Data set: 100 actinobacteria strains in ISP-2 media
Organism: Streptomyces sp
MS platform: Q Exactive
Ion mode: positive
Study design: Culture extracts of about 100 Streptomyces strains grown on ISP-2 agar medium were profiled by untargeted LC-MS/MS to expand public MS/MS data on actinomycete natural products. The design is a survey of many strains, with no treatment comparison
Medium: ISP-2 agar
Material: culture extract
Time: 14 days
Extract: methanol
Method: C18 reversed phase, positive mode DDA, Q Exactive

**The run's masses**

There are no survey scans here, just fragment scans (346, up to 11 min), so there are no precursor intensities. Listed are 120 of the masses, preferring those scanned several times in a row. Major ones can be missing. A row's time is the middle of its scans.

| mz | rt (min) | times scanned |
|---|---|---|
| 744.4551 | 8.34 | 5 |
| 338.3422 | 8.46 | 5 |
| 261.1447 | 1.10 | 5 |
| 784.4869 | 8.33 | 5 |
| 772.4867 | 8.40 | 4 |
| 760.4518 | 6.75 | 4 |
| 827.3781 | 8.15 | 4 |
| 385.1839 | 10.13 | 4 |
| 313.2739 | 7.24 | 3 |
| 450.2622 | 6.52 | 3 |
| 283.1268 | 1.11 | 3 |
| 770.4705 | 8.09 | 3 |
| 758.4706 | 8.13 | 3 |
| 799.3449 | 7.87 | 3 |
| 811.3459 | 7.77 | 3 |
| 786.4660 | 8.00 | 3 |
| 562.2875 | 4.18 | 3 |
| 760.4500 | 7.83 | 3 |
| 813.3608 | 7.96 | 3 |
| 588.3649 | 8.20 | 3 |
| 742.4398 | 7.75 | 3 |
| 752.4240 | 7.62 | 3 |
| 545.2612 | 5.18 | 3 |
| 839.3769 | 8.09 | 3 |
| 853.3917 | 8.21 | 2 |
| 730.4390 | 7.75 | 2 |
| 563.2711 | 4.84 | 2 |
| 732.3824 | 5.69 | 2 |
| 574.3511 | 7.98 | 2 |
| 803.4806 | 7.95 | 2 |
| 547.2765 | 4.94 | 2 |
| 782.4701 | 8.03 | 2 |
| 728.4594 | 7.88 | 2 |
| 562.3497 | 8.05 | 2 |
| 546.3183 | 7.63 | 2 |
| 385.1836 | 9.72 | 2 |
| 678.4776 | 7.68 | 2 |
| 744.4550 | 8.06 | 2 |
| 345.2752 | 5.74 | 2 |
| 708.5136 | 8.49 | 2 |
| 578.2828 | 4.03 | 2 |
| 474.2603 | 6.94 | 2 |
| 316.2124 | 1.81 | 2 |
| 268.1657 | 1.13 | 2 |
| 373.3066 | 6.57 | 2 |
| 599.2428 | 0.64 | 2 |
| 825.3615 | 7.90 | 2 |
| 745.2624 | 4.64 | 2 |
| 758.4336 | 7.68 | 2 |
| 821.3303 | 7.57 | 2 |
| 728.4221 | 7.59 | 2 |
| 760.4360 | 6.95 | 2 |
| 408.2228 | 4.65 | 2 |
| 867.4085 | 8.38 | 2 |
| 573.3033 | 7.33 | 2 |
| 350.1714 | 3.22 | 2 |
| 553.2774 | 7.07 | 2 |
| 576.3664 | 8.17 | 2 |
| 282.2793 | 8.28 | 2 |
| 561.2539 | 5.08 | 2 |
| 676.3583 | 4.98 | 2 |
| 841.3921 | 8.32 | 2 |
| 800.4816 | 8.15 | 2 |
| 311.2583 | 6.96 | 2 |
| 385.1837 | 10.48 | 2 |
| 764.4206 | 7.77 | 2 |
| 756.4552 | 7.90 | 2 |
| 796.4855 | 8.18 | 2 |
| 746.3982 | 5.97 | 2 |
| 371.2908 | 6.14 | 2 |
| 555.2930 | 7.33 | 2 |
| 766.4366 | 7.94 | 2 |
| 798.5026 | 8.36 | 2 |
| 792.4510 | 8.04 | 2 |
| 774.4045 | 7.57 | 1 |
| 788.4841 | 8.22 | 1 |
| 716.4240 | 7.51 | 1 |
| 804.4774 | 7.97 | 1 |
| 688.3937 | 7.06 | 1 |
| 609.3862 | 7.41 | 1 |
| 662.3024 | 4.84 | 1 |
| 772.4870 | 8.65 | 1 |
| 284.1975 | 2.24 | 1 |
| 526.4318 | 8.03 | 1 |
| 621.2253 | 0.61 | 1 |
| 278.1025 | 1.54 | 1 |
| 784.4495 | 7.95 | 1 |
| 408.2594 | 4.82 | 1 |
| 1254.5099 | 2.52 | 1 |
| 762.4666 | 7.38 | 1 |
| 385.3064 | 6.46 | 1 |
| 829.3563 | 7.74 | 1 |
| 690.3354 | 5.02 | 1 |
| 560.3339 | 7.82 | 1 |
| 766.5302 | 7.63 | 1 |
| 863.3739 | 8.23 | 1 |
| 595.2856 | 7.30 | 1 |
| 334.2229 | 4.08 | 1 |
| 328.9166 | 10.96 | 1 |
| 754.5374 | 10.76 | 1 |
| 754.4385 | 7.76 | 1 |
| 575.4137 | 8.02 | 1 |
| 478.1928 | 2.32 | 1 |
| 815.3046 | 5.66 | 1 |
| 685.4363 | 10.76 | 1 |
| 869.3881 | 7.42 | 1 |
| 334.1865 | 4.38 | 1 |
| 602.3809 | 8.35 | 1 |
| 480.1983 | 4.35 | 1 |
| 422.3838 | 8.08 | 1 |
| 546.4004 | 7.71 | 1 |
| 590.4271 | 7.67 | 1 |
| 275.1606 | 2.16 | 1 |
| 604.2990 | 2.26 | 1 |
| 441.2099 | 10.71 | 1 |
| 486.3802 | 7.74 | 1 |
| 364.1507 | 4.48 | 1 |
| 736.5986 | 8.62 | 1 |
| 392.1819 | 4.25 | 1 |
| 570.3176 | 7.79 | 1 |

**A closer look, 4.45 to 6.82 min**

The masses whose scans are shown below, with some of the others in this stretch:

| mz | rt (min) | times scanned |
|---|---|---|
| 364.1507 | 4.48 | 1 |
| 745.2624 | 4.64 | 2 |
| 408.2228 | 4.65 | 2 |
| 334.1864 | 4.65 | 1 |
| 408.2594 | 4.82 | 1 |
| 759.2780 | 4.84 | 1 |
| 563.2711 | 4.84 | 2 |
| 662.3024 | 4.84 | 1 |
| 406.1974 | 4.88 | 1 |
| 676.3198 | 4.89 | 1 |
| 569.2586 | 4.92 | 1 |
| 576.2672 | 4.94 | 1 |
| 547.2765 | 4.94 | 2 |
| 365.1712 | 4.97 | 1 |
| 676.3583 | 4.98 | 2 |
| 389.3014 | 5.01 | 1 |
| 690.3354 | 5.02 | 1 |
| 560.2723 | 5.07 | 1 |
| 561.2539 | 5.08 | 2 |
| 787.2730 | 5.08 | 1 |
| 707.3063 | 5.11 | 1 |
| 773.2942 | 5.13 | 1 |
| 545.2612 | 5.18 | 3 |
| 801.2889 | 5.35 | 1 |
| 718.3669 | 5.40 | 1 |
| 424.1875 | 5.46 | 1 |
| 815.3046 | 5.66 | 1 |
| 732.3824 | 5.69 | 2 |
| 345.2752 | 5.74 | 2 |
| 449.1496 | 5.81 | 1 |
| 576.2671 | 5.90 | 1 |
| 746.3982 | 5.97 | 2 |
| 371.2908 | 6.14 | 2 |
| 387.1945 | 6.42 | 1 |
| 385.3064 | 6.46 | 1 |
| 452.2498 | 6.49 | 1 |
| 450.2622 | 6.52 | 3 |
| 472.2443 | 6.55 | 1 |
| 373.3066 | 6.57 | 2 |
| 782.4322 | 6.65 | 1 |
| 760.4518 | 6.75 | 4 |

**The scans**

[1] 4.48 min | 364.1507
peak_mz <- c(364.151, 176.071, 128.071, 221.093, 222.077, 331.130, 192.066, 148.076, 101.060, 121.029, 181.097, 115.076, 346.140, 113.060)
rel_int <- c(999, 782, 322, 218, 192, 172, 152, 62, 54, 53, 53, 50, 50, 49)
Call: Ion C17H22N3O6+, likely [M+H]+ of C17H21N3O6; structure open. (p = 0.81).
Peak assignments: 364.151 C17H22N3O6+ (precursor) | 346.140 C17H20N3O5+ (H2O lost) | 222.077 C11H12NO4+ (C6H10N2O2 lost) | 221.093 C11H13N2O3+ (C6H9NO3 lost) | 192.066 C10H10NO3+ (C7H12N2O3 lost) | 181.097 C9H13N2O2+ (C8H9NO4 lost) | 176.071 C10H10NO2+ (C7H12N2O4 lost) | 148.076 C9H10NO+ | 128.071 C6H10NO2+ | 121.029 C7H5O2+ | 115.076 C6H11O2+ | 113.060 C6H9O2+ | 101.060 C5H9O2+

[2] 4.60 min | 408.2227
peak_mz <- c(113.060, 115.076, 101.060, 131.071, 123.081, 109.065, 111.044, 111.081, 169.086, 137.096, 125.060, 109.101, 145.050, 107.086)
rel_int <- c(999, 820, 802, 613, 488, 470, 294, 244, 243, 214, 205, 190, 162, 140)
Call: Ion C18H34NO9+, likely [M+NH4]+ of C18H30O9; structure open. (p = 0.76).
Peak assignments: 169.086 C9H13O3+ | 145.050 C6H9O4+ | 137.096 C9H13O+ | 131.071 C6H11O3+ | 125.060 C7H9O2+ | 123.081 C8H11O+ | 115.076 C6H11O2+ | 113.060 C6H9O2+ | 111.081 C7H11O+ | 111.044 C6H7O2+ | 109.101 C8H13+ | 109.065 C7H9O+ | 107.086 C8H11+ | 101.060 C5H9O2+

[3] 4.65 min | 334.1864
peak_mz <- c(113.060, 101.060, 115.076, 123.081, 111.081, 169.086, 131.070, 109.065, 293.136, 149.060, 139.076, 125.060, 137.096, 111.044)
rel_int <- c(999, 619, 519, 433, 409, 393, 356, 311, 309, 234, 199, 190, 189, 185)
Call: Ion C15H28NO7+, likely [M+NH4]+ of C15H24O7; structure open. (p = 0.87).
Peak assignments: 169.086 C9H13O3+ (C6H15NO4 lost) | 149.060 C9H9O2+ | 139.076 C8H11O2+ (C7H17NO5 lost) | 137.096 C9H13O+ (C6H15NO6 lost) | 131.070 C6H11O3+ | 125.060 C7H9O2+ | 123.081 C8H11O+ | 115.076 C6H11O2+ | 113.060 C6H9O2+ | 111.081 C7H11O+ | 111.044 C6H7O2+ | 109.065 C7H9O+ | 101.060 C5H9O2+

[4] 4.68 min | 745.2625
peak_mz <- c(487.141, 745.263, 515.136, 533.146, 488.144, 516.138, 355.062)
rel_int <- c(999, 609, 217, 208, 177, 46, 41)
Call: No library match. Formula candidates: C27H45N4O20+, score 0.41.

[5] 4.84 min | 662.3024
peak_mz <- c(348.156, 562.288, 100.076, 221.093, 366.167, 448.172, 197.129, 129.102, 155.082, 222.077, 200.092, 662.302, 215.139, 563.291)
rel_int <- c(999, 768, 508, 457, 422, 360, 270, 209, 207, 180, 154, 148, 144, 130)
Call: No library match. Formula candidates: C31H44N5O11+, score 0.21. By mass alone: 155.082 C7H11N2O2+, 129.102 C6H13N2O+, 100.076 C5H10NO+.

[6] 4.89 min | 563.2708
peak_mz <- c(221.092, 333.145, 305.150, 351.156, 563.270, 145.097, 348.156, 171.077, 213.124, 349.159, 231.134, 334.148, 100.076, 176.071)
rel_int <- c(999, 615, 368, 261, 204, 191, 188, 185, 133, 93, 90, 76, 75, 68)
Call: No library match. Formula: undetermined. By mass alone: 171.077 C7H11N2O3+, 100.076 C5H10NO+.

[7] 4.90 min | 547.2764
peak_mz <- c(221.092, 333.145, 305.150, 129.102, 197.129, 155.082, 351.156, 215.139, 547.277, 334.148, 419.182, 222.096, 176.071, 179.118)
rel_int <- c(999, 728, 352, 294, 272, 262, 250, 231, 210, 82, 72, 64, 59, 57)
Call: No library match. Formula candidates: C27H39N4O8+, score 0.09. By mass alone: 155.082 C7H11N2O2+, 129.102 C6H13N2O+.

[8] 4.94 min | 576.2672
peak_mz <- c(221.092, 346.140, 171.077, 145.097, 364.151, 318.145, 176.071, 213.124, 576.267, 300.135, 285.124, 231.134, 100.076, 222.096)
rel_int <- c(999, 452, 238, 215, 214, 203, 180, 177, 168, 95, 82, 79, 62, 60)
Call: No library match. Formula: undetermined. By mass alone: 145.097 C6H13N2O2+, 100.076 C5H10NO+.

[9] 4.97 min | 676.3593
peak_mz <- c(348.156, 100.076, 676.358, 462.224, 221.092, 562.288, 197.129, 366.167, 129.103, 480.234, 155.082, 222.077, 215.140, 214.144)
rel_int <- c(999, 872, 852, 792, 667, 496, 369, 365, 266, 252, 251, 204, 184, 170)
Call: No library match. Formula: undetermined. By mass alone: 155.082 C7H11N2O2+, 129.103 C6H13N2O+, 100.076 C5H10NO+.

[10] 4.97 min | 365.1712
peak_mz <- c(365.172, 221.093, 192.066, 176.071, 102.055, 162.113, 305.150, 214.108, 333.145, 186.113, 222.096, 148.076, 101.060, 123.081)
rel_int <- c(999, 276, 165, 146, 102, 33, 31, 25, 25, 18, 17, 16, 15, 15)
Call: Ion C18H25N2O6+, likely [M+H]+ of C18H24N2O6; structure open. (p = 0.92).
Peak assignments: 365.172 C18H25N2O6+ (precursor) | 333.145 C17H21N2O5+ (CH4O lost) | 305.150 C16H21N2O4+ (C2H4O2 lost) | 221.093 C11H13N2O3+ (C7H12O3 lost) | 214.108 C10H16NO4+ (C8H9NO2 lost) | 192.066 C10H10NO3+ (C8H15NO3 lost) | 186.113 C9H16NO3+ (C9H9NO3 lost) | 176.071 C10H10NO2+ (C8H15NO4 lost) | 162.113 C7H16NO3+ | 148.076 C9H10NO+ | 123.081 C8H11O+ | 102.055 C4H8NO2+ | 101.060 C5H9O2+

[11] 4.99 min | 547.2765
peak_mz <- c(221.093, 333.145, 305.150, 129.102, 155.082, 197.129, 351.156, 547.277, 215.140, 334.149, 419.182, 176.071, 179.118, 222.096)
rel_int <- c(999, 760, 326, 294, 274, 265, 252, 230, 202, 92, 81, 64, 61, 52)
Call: Best ion formula, uncertain: C27H39N4O8+. This ion alone may not settle the call. (p = 0.56).
Peak assignments: 547.277 C27H39N4O8+ (precursor) | 419.182 C21H27N2O7+ (C6H12N2O lost) | 351.156 C17H23N2O6+ (C10H16N2O2 lost) | 333.145 C17H21N2O5+ | 305.150 C16H21N2O4+ | 221.093 C11H13N2O3+ | 215.140 C10H19N2O3+ | 197.129 C10H17N2O2+ | 179.118 C10H15N2O+ | 176.071 C10H10NO2+ | 155.082 C7H11N2O2+ | 129.102 C6H13N2O+

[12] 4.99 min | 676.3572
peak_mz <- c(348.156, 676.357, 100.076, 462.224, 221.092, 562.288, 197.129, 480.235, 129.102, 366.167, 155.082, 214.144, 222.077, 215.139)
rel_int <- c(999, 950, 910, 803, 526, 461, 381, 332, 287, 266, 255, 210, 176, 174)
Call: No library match. Formula candidates: C38H50N3O8+, score 0.08. By mass alone: 155.082 C7H11N2O2+, 129.102 C6H13N2O+, 100.076 C5H10NO+.

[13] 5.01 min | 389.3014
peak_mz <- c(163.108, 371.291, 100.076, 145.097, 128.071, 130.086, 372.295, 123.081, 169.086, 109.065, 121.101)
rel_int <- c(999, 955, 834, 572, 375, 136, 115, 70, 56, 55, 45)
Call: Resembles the [M+H]+ spectrum of 3-hydroxytetradecanoyl lysine (CCCCCCCCCCCC(O)CC(=O)NC(CCCCN)C(=O)O, m/z 373.3061); the precursor differs by +O. So [M+H]+ of C20H40N2O5. The link is tentative.
Peak assignments: 371.291 C20H39N2O4+ (H2O lost) | 163.108 C6H15N2O3+ | 145.097 C6H13N2O2+ | 130.086 C6H12NO2+ | 128.071 C6H10NO2+ | 123.081 C8H11O+ | 121.101 C9H13+ | 109.065 C7H9O+ | 100.076 C5H10NO+

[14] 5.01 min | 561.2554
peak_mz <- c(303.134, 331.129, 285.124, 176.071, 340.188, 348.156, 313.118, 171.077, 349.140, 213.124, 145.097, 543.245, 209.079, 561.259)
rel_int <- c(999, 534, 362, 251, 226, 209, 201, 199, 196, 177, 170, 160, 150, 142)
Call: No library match. Formula candidates: C27H37N4O9+, score 0.21. Losses from the precursor: H2O to 543.245. By mass alone: 145.097 C6H13N2O2+.

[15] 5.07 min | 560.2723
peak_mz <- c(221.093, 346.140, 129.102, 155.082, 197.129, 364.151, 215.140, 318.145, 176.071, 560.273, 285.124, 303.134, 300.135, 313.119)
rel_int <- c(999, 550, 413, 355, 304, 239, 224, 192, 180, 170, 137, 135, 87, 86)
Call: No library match. Formula candidates: C27H38N5O8+, score 0.31. By mass alone: 129.102 C6H13N2O+.

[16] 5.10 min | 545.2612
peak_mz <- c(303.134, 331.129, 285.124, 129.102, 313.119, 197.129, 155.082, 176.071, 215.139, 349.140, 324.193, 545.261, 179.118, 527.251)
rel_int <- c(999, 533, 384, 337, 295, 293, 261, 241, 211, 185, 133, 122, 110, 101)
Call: Ion C27H37N4O8+, likely [M+H]+ of C27H36N4O8; structure open. (p = 0.77).
Peak assignments: 545.261 C27H37N4O8+ (precursor) | 527.251 C27H35N4O7+ (H2O lost) | 349.140 C17H21N2O6+ (C10H16N2O2 lost) | 331.129 C17H19N2O5+ | 324.193 C16H26N3O4+ | 313.119 C17H17N2O4+ | 303.134 C16H19N2O4+ | 285.124 C16H17N2O3+ | 215.139 C10H19N2O3+ | 197.129 C10H17N2O2+ | 179.118 C10H15N2O+ | 176.071 C10H10NO2+ | 155.082 C7H11N2O2+ | 129.102 C6H13N2O+

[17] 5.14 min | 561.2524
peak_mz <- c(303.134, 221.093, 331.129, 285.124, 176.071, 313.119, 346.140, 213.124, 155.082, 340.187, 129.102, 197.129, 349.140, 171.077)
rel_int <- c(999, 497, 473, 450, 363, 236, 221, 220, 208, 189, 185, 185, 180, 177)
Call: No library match. Formula: undetermined. By mass alone: 129.102 C6H13N2O+.

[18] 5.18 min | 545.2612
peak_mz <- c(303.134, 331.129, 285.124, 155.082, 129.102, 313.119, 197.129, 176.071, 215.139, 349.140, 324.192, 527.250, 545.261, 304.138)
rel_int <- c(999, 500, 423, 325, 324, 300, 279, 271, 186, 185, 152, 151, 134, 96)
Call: Ion C27H37N4O8+, likely [M+H]+ of C27H36N4O8; structure open. (p = 0.77).
Peak assignments: 545.261 C27H37N4O8+ (precursor) | 527.250 C27H35N4O7+ (H2O lost) | 349.140 C17H21N2O6+ (C10H16N2O2 lost) | 331.129 C17H19N2O5+ | 324.192 C16H26N3O4+ | 313.119 C17H17N2O4+ | 303.134 C16H19N2O4+ | 285.124 C16H17N2O3+ | 215.139 C10H19N2O3+ | 197.129 C10H17N2O2+ | 176.071 C10H10NO2+ | 155.082 C7H11N2O2+ | 129.102 C6H13N2O+

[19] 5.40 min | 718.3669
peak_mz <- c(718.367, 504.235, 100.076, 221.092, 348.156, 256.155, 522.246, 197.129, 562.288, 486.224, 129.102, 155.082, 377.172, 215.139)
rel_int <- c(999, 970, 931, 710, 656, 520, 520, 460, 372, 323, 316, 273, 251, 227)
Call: Ion C35H52N5O11+, likely [M+H]+ of C35H51N5O11; structure open. (p = 0.99).
Peak assignments: 718.367 C35H52N5O11+ (precursor) | 562.288 C27H40N5O8+ (C8H12O3 lost) | 522.246 C25H36N3O9+ (C10H16N2O2 lost) | 504.235 C25H34N3O8+ | 486.224 C25H32N3O7+ | 377.172 C19H25N2O6+ | 348.156 C17H22N3O5+ | 221.092 C11H13N2O3+ | 215.139 C10H19N2O3+ | 197.129 C10H17N2O2+ | 155.082 C7H11N2O2+ | 129.102 C6H13N2O+ | 100.076 C5H10NO+

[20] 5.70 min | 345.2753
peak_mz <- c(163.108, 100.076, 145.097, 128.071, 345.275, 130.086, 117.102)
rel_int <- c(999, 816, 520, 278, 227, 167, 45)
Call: Level 3: related to the [M+H]+ ion of Lys-C12:0, CCCCCCCCCCCC(=O)NC(CCCCN)C(=O)O, with +O (+15.9949 Da). So [M+H]+ of C18H36N2O4. Probably an extra oxygen (hydroxylated or oxidized form); the site is not known. The link is tentative.
Peak assignments: 345.275 C18H37N2O4+ (precursor) | 163.108 C6H15N2O3+ (C12H22O lost) | 145.097 C6H13N2O2+ | 130.086 C6H12NO2+ | 128.071 C6H10NO2+ | 117.102 C5H13N2O+ | 100.076 C5H10NO+

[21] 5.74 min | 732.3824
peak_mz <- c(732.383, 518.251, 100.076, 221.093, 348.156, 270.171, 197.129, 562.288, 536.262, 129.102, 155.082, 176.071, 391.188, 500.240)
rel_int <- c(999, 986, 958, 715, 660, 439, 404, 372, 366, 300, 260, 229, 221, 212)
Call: Ion C36H54N5O11+, likely [M+H]+ of C36H53N5O11; structure open. This scan alone may not settle the call. (p = 0.71).
Peak assignments: 732.383 C36H54N5O11+ (precursor) | 562.288 C27H40N5O8+ (C9H14O3 lost) | 518.251 C26H36N3O8+ | 500.240 C26H34N3O7+ | 391.188 C20H27N2O6+ | 348.156 C17H22N3O5+ | 221.093 C11H13N2O3+ | 197.129 C10H17N2O2+ | 176.071 C10H10NO2+ | 155.082 C7H11N2O2+ | 129.102 C6H13N2O+ | 100.076 C5H10NO+

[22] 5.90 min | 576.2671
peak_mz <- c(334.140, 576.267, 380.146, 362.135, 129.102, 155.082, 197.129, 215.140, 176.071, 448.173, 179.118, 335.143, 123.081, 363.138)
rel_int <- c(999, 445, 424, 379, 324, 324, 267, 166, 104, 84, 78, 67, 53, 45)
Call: Ion C27H38N5O9+, likely [M+H]+ of C27H37N5O9; structure open. (p = 0.91).
Peak assignments: 576.267 C27H38N5O9+ (precursor) | 380.146 C17H22N3O7+ (C10H16N2O2 lost) | 362.135 C17H20N3O6+ | 334.140 C16H20N3O5+ | 215.140 C10H19N2O3+ | 197.129 C10H17N2O2+ | 179.118 C10H15N2O+ | 176.071 C10H10NO2+ | 155.082 C7H11N2O2+ | 129.102 C6H13N2O+ | 123.081 C8H11O+

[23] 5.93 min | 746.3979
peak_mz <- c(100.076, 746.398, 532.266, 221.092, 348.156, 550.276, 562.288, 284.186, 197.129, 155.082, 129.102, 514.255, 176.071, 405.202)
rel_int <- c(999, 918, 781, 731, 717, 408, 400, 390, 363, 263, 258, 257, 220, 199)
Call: Ion C37H56N5O11+, likely [M+H]+ of C37H55N5O11; structure open. (p = 0.98).
Peak assignments: 746.398 C37H56N5O11+ (precursor) | 562.288 C27H40N5O8+ (C10H16O3 lost) | 550.276 C27H40N3O9+ (C10H16N2O2 lost) | 532.266 C27H38N3O8+ | 514.255 C27H36N3O7+ | 405.202 C21H29N2O6+ | 348.156 C17H22N3O5+ | 221.092 C11H13N2O3+ | 197.129 C10H17N2O2+ | 176.071 C10H10NO2+ | 155.082 C7H11N2O2+ | 129.102 C6H13N2O+ | 100.076 C5H10NO+

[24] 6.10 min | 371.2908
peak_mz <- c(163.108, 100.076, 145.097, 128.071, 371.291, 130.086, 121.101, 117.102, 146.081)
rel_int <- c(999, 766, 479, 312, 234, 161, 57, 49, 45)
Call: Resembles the [M+H]+ spectrum of FA 14:1 amide of lysine (m/z 355.2955); the precursor differs by +O. That gives C20H38N2O4 ([M+H]+). Treat the relationship as a lead only.
Peak assignments: 371.291 C20H39N2O4+ (precursor) | 163.108 C6H15N2O3+ | 146.081 C6H12NO3+ | 145.097 C6H13N2O2+ | 130.086 C6H12NO2+ | 128.071 C6H10NO2+ | 121.101 C9H13+ | 117.102 C5H13N2O+ | 100.076 C5H10NO+

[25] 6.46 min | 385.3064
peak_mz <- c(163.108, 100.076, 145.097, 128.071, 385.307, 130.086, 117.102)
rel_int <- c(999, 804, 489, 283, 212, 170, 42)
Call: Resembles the [M+H]+ spectrum of FA 15:1 amide of lysine (m/z 369.3112); the precursor differs by +O. So [M+H]+ of C21H40N2O4. The formula is firmer than the structure.
Peak assignments: 385.307 C21H41N2O4+ (precursor) | 163.108 C6H15N2O3+ | 145.097 C6H13N2O2+ | 130.086 C6H12NO2+ | 128.071 C6H10NO2+ | 117.102 C5H13N2O+ | 100.076 C5H10NO+

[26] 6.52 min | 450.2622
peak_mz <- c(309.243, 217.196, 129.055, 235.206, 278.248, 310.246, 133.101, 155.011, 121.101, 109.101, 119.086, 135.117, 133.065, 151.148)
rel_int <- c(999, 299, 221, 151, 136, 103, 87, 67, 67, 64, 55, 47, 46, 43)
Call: [M+H]+ of LPE 16:2, C21H40NO7P (rule-based lipid annotation).
Peak assignments: 309.243 C19H33O3+ (C2H8NO4P lost) | 278.248 C18H32NO+ (C3H9O6P lost) | 235.206 C16H27O+ | 217.196 C16H25+ | 155.011 C3H8O5P+ | 151.148 C11H19+ | 135.117 C10H15+ | 133.101 C10H13+ | 133.065 C9H9O+ | 129.055 C6H9O3+ | 121.101 C9H13+ | 119.086 C9H11+ | 109.101 C8H13+

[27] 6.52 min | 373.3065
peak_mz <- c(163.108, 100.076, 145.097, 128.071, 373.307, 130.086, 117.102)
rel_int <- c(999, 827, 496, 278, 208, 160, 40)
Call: Ion C20H41N2O4+, likely [M+H]+ of C20H40N2O4; structure open. (p = 0.99). Class: Carboxylic acids and derivatives.
Peak assignments: 373.307 C20H41N2O4+ (precursor) | 163.108 C6H15N2O3+ | 145.097 C6H13N2O2+ | 130.086 C6H12NO2+ | 128.071 C6H10NO2+ | 117.102 C5H13N2O+ | 100.076 C5H10NO+

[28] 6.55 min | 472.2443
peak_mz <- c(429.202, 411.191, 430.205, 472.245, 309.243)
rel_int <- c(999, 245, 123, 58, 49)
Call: Appears at about the same time as scan 26, and together they fit one molecule, C21H40NO7P, as [M+H]+ there and [M+Na]+ here. A weak lead: LPE 16:2, C21H40NO7P, [M+Na]+. (p = 0.57).
Peak assignments: 472.245 C21H40NNaO7P+ (precursor) | 429.202 C19H35NaO7P+ (C2H5N lost) | 411.191 C19H33NaO6P+ (C2H7NO lost) | 309.243 C19H33O3+ (C2H7NNaO4P lost)

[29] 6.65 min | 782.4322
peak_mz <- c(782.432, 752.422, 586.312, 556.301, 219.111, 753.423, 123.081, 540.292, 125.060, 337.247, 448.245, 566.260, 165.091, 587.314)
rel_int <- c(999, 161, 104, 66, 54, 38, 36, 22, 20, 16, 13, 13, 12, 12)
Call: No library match. Formula: undetermined. Losses from the precursor: CH2O to 752.422. By mass alone: 125.060 C7H9O2+, 123.081 C8H11O+.

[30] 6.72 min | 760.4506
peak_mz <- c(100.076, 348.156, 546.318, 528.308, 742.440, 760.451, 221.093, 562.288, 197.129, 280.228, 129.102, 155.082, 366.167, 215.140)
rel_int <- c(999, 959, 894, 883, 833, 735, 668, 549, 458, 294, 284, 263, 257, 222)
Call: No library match. Formula: undetermined. Losses from the precursor: H2O to 742.440. By mass alone: 155.082 C7H11N2O2+, 129.102 C6H13N2O+, 100.076 C5H10NO+.

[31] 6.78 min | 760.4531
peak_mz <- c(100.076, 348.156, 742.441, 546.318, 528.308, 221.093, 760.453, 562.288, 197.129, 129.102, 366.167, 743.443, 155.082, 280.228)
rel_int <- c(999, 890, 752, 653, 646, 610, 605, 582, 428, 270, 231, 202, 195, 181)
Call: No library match. Formula: undetermined. Losses from the precursor: H2O to 742.441. By mass alone: 155.082 C7H11N2O2+, 129.102 C6H13N2O+, 100.076 C5H10NO+.

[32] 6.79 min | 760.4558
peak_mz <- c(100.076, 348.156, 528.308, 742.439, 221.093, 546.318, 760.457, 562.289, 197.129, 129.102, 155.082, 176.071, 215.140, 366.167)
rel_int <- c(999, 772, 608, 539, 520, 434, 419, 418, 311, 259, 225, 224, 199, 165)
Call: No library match. Formula: undetermined. By mass alone: 129.102 C6H13N2O+, 100.076 C5H10NO+.

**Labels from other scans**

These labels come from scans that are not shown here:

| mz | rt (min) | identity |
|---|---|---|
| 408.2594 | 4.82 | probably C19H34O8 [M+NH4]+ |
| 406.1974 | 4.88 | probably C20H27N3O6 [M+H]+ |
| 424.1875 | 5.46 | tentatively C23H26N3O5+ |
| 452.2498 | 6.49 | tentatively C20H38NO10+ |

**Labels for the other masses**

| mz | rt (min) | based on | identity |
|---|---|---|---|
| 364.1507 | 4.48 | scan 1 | probably C17H21N3O6 [M+H]+ |
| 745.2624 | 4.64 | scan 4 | unknown |
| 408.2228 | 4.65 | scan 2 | probably C18H30O9 [M+NH4]+ |
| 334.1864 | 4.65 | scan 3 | probably C15H24O7 [M+NH4]+ |
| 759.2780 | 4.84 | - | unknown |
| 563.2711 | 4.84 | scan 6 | unknown |
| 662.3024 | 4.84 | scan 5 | unknown |
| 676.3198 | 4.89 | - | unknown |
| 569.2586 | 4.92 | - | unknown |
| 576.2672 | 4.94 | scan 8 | unknown |
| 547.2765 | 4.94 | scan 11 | tentatively C27H39N4O8+ |
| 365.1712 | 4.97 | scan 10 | probably C18H24N2O6 [M+H]+ |
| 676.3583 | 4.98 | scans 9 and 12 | unknown |
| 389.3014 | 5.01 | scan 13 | probably C20H40N2O5 [M+H]+ |
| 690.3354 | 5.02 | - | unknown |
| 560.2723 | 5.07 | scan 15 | unknown |
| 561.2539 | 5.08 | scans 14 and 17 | unknown |
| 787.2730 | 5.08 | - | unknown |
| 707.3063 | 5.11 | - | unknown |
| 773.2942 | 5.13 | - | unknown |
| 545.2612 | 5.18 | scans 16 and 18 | probably C27H36N4O8 [M+H]+ |
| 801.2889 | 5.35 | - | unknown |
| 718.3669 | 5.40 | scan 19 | probably C35H51N5O11 [M+H]+ |
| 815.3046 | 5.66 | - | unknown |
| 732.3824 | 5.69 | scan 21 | probably C36H53N5O11 [M+H]+ |
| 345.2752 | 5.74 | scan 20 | probably C18H36N2O4 [M+H]+ |
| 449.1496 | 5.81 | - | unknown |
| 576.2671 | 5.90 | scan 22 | probably C27H37N5O9 [M+H]+ |
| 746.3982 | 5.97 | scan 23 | probably C37H55N5O11 [M+H]+ |
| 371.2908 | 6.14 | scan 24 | probably C20H38N2O4 [M+H]+ |
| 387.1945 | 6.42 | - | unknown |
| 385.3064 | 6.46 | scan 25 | probably C21H40N2O4 [M+H]+ |
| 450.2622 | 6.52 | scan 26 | LPE 16:2, C21H40NO7P [M+H]+ |
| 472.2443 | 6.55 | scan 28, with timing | probably [M+Na]+ of the molecule that gives 450.2622 (LPE 16:2) |
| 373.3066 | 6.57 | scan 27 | probably C20H40N2O4 [M+H]+ |
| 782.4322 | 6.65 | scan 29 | unknown |
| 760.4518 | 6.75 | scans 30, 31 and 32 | unknown |

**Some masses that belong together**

- At 6.52 min, 2 masses probably come from one molecule, LPE 16:2 (C21H40NO7P): 450.2622 [M+H]+ and 472.2443 [M+Na]+.